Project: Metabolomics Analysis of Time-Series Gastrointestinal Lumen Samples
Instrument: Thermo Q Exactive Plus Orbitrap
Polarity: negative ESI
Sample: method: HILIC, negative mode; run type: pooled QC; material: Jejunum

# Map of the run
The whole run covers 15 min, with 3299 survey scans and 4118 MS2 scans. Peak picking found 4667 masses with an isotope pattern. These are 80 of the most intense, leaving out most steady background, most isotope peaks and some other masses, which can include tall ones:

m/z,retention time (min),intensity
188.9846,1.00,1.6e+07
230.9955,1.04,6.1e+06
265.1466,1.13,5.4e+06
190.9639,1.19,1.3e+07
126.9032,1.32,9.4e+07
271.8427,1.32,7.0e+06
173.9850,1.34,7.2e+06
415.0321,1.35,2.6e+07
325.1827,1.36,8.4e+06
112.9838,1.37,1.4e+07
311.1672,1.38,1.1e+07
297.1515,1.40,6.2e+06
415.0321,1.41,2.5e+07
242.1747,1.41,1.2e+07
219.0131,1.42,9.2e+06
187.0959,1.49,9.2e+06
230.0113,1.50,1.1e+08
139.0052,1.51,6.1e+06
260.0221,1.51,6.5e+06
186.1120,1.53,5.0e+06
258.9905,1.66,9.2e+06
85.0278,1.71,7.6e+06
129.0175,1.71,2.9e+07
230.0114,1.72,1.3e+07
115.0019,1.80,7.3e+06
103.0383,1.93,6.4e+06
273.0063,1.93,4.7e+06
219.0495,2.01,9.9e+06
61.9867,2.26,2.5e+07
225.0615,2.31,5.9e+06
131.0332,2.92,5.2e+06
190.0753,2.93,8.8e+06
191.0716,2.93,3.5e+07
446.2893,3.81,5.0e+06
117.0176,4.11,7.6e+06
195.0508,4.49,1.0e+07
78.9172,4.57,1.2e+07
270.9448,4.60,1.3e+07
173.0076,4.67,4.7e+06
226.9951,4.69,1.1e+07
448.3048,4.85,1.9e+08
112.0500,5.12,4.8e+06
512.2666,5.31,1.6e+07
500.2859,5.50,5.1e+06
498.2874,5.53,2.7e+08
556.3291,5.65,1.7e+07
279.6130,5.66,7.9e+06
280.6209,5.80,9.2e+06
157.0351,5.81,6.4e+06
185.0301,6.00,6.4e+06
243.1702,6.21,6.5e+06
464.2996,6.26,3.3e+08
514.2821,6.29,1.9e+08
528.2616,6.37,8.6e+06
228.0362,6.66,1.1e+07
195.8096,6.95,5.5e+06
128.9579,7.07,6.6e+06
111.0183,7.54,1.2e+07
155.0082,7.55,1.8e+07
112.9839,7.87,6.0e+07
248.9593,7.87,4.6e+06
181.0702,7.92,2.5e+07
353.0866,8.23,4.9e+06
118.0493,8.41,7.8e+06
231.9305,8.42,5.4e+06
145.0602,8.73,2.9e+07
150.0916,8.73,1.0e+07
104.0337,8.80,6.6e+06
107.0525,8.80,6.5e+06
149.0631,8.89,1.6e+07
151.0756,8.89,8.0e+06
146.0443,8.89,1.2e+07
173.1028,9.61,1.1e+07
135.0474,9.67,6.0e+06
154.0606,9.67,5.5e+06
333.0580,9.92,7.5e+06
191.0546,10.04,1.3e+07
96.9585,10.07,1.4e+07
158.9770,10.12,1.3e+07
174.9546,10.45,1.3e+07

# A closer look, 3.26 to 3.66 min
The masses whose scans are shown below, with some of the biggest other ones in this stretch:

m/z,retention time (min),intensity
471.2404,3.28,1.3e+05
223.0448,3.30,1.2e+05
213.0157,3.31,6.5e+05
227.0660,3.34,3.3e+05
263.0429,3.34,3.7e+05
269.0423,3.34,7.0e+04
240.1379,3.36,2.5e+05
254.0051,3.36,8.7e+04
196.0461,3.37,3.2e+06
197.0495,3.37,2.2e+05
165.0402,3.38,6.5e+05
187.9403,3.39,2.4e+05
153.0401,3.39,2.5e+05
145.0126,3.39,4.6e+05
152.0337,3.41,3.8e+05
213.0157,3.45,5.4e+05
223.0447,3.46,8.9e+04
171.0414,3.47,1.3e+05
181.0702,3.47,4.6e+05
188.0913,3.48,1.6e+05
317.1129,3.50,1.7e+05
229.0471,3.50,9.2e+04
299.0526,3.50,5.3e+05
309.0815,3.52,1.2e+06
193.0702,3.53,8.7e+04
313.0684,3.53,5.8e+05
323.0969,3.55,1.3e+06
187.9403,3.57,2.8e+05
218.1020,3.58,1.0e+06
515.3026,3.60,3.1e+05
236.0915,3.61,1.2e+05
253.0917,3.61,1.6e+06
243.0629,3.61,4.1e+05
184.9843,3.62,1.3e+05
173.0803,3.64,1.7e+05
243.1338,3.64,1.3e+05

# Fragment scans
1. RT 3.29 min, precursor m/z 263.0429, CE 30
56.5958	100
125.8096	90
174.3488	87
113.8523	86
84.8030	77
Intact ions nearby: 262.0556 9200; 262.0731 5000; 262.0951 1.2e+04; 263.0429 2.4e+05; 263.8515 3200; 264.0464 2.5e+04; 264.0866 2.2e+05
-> Ion formula C9H12ClN2O5-; adduct and structure open. Another ion of the same compound would help confirm this. Some main peaks are unassigned, so the spectrum may be mixed.

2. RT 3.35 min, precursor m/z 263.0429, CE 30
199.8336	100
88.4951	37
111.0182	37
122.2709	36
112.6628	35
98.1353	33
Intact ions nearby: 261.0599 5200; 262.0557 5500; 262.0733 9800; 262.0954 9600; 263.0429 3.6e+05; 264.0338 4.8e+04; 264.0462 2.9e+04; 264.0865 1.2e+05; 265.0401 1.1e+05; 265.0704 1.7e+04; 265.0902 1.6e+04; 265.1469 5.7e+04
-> Tentative composition C9H12ClN2O5-. Some main peaks are unassigned, so the spectrum may be mixed.

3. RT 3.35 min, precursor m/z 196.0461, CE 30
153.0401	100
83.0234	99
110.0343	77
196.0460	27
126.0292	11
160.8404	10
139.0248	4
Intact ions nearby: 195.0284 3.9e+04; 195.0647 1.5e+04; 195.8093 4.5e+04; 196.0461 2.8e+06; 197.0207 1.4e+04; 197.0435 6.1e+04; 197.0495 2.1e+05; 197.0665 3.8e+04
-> Losses from the precursor: HNCO to 153.0401. Ranked ion formulas (unconfirmed): C6H6N5O3- 0.72. If right, neutral C6H7N5O3, [M-H]-. If C6H6N5O3-: assigned ions: 153.0401 C5H5N4O2-, 126.0292 C4H4N3O2-, 110.0343 C4H4N3O-, 83.0234 C3H3N2O-. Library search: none.

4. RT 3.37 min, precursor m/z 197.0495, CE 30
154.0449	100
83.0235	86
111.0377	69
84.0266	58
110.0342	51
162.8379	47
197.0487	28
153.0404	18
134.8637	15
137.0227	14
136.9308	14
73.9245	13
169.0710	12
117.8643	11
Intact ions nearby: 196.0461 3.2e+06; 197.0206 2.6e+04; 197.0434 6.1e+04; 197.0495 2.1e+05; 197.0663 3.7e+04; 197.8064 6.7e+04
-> By mass alone: 110.0342 C4H4N3O-, 83.0235 C3H3N2O-. No formula scored well. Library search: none.

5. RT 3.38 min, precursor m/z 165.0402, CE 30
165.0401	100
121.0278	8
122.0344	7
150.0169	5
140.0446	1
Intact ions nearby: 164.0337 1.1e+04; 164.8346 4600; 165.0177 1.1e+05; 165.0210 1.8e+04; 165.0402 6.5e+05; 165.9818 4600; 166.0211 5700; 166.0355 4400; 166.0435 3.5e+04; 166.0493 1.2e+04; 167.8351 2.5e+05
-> Likely formula C6H6N4O2 ([M-H]-, ion C6H5N4O2-).
Peak formulas, by exact mass: 121.0278: C5H3N3O-•; 122.0344: C5H4N3O- (loss of HNCO); 165.0401: C6H5N4O2- precursor
Ranked candidates for C6H6N4O2 [M-H]-: 7-methylxanthine, Cn1cnc2nc(O)nc(O)c21: 0.27; 3-Methylxanthine, Cn1c(=O)[nH]c(=O)c2[nH]cnc21: 0.04; not listed: 0.69

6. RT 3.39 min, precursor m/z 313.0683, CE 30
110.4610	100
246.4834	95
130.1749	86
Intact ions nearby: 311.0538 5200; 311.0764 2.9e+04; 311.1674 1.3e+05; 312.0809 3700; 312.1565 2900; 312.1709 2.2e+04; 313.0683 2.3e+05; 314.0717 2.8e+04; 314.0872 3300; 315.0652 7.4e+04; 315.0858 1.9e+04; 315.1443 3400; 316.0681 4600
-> Tentative composition C11H18ClO8-. Another ion of the same compound would help confirm this. Some main peaks are unassigned, so the spectrum may be mixed.

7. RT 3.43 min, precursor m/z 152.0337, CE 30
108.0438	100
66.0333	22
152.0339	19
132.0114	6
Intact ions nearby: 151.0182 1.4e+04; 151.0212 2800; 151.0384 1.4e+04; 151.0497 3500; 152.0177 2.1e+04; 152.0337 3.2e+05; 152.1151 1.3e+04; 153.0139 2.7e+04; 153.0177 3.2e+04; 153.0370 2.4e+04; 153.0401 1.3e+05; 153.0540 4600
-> Likely formula C7H7NO3 ([M-H]-, ion C7H6NO3-).
Peak formulas, by exact mass: 66.0333: C4H4N- (loss of C3H2O3); 108.0438: C6H6NO- (loss of CO2); 152.0339: C7H6NO3- precursor
Ranked candidates for C7H7NO3 [M-H]-: 4-aminosalicylic acid, Nc1ccc(C(=O)O)c(O)c1: 0.14; 3-amino-5-hydroxybenzoic acid, Nc1cc(O)cc(C(=O)O)c1: 0.09; 5-acetyl-1H-pyrrole-3-carboxylic acid, CC(=O)c1cc(C(=O)O)c[nH]1: 0.07; 7-oxo-1-azabicyclo[3.2.0]hept-2-ene-2-carboxylic acid, O=C(O)C1=CCC2CC(=O)N12: 0.04; CC(=O)c1c[nH]cc1C(=O)O (in silico): 0.03; not listed: 0.63

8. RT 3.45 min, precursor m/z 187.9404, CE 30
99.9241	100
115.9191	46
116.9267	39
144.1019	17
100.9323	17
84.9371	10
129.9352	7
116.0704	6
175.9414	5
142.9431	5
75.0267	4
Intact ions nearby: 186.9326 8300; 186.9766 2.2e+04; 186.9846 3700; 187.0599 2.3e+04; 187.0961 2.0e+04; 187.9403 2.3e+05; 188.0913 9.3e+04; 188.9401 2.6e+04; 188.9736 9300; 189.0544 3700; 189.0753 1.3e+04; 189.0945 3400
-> Reads as inorganic or metal-containing ion.

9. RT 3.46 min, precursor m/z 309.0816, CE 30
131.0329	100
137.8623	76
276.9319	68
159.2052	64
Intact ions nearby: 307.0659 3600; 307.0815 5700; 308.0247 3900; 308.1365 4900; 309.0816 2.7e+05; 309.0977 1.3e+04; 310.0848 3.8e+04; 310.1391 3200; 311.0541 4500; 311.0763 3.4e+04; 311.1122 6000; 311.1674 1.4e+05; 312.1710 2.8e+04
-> Ion formula C11H17O10-; adduct and structure open. A better scan would help confirm this. Some main peaks are unassigned, so the spectrum may be mixed.

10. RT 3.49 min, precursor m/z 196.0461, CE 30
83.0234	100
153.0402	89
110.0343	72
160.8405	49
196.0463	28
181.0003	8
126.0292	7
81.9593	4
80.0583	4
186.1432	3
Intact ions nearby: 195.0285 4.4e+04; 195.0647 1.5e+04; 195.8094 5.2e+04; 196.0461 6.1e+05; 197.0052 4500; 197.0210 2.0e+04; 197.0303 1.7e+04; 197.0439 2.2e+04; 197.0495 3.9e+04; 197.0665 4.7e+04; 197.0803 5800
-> Losses from the precursor: HNCO to 153.0402. Ranked ion formulas (unconfirmed): C6H6N5O3- 0.76. If right, neutral C6H7N5O3, [M-H]-. If C6H6N5O3-: peaks explained: 153.0402 C5H5N4O2-, 126.0292 C4H4N3O2-, 110.0343 C4H4N3O-, 83.0234 C3H3N2O-. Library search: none.

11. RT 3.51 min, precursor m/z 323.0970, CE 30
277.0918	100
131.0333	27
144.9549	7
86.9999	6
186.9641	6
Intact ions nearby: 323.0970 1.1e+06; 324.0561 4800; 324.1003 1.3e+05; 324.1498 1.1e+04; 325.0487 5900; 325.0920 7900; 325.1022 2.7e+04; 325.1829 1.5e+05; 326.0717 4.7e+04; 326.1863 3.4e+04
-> Tentative composition C12H19O10-.
Peak formulas, by exact mass: 131.0333: C5H7O4-; 277.0918: C11H17O8- (loss of CH2O2)

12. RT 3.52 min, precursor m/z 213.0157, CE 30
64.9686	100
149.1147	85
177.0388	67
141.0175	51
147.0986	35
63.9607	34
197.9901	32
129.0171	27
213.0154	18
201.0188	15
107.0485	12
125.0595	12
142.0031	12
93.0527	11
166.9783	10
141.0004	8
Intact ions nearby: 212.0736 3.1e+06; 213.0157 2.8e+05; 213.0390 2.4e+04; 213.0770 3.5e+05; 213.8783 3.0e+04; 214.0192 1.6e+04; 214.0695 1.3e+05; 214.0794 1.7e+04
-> Ion formula C6H10ClO6-; adduct and structure open. A better scan would help confirm this. The spectrum may be mixed.

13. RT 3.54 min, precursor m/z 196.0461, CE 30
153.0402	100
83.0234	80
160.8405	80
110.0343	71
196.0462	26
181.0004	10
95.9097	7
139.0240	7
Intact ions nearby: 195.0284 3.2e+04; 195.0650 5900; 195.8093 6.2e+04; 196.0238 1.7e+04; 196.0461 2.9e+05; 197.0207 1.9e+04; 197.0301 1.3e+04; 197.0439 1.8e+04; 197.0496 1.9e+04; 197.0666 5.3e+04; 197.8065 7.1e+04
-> Losses from the precursor: HNCO to 153.0402. By mass alone: 83.0234 C3H3N2O-. No formula scored well. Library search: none.

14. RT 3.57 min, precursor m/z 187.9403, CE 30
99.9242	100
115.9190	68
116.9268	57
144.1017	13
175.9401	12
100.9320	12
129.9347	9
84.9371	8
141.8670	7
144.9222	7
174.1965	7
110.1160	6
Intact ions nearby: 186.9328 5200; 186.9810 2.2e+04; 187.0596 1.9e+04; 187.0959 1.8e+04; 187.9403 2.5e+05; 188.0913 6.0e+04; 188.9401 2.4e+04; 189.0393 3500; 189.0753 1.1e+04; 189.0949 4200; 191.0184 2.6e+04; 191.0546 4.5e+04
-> Reads as inorganic or metal-containing ion.

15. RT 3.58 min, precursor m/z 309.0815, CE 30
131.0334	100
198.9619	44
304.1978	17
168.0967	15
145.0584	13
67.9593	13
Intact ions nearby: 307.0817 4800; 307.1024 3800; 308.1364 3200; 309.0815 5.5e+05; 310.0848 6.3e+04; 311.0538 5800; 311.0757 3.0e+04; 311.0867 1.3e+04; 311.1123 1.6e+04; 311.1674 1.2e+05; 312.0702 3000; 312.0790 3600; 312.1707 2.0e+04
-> Ion formula C11H17O10-; adduct and structure open. A better scan would help confirm this. Some main peaks are unassigned, so the spectrum may be mixed.

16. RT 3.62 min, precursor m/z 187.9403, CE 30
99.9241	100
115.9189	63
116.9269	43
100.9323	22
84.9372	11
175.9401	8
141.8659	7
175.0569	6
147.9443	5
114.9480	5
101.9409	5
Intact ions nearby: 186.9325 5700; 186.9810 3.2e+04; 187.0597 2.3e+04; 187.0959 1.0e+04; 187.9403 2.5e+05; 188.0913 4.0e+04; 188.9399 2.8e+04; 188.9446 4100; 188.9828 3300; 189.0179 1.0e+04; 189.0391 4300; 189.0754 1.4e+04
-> Reads as inorganic or metal-containing ion.

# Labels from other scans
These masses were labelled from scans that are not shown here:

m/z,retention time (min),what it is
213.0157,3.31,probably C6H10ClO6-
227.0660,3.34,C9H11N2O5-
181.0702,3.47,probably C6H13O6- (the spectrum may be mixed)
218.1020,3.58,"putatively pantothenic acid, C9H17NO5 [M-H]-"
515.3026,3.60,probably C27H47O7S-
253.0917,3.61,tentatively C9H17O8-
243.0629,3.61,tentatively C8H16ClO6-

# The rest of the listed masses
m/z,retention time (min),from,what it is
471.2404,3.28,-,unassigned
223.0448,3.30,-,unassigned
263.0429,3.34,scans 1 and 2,probably C9H12ClN2O5- (the spectrum may be mixed)
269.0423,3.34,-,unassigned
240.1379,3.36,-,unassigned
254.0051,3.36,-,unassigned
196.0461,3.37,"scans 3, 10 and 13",unassigned
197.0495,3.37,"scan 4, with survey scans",probably an isotope peak of 196.0461
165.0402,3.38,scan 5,probably C6H6N4O2 [M-H]-
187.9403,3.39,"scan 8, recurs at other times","probably an inorganic or metal-containing ion (perhaps background, or a peak's tail)"
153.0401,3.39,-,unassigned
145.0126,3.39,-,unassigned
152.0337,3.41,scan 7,probably C7H7NO3 [M-H]-
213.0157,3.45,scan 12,probably C6H10ClO6- (the spectrum may be mixed)
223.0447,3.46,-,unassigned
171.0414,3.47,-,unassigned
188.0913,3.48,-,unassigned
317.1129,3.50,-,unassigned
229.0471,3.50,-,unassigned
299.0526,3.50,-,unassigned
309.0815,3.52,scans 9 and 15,probably C11H17O10- (the spectrum may be mixed)
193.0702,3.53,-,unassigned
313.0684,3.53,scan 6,tentatively C11H18ClO8- (the spectrum may be mixed)
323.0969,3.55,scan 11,tentatively C12H19O10-
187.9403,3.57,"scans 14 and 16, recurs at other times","probably an inorganic or metal-containing ion (perhaps background, or a peak's tail)"
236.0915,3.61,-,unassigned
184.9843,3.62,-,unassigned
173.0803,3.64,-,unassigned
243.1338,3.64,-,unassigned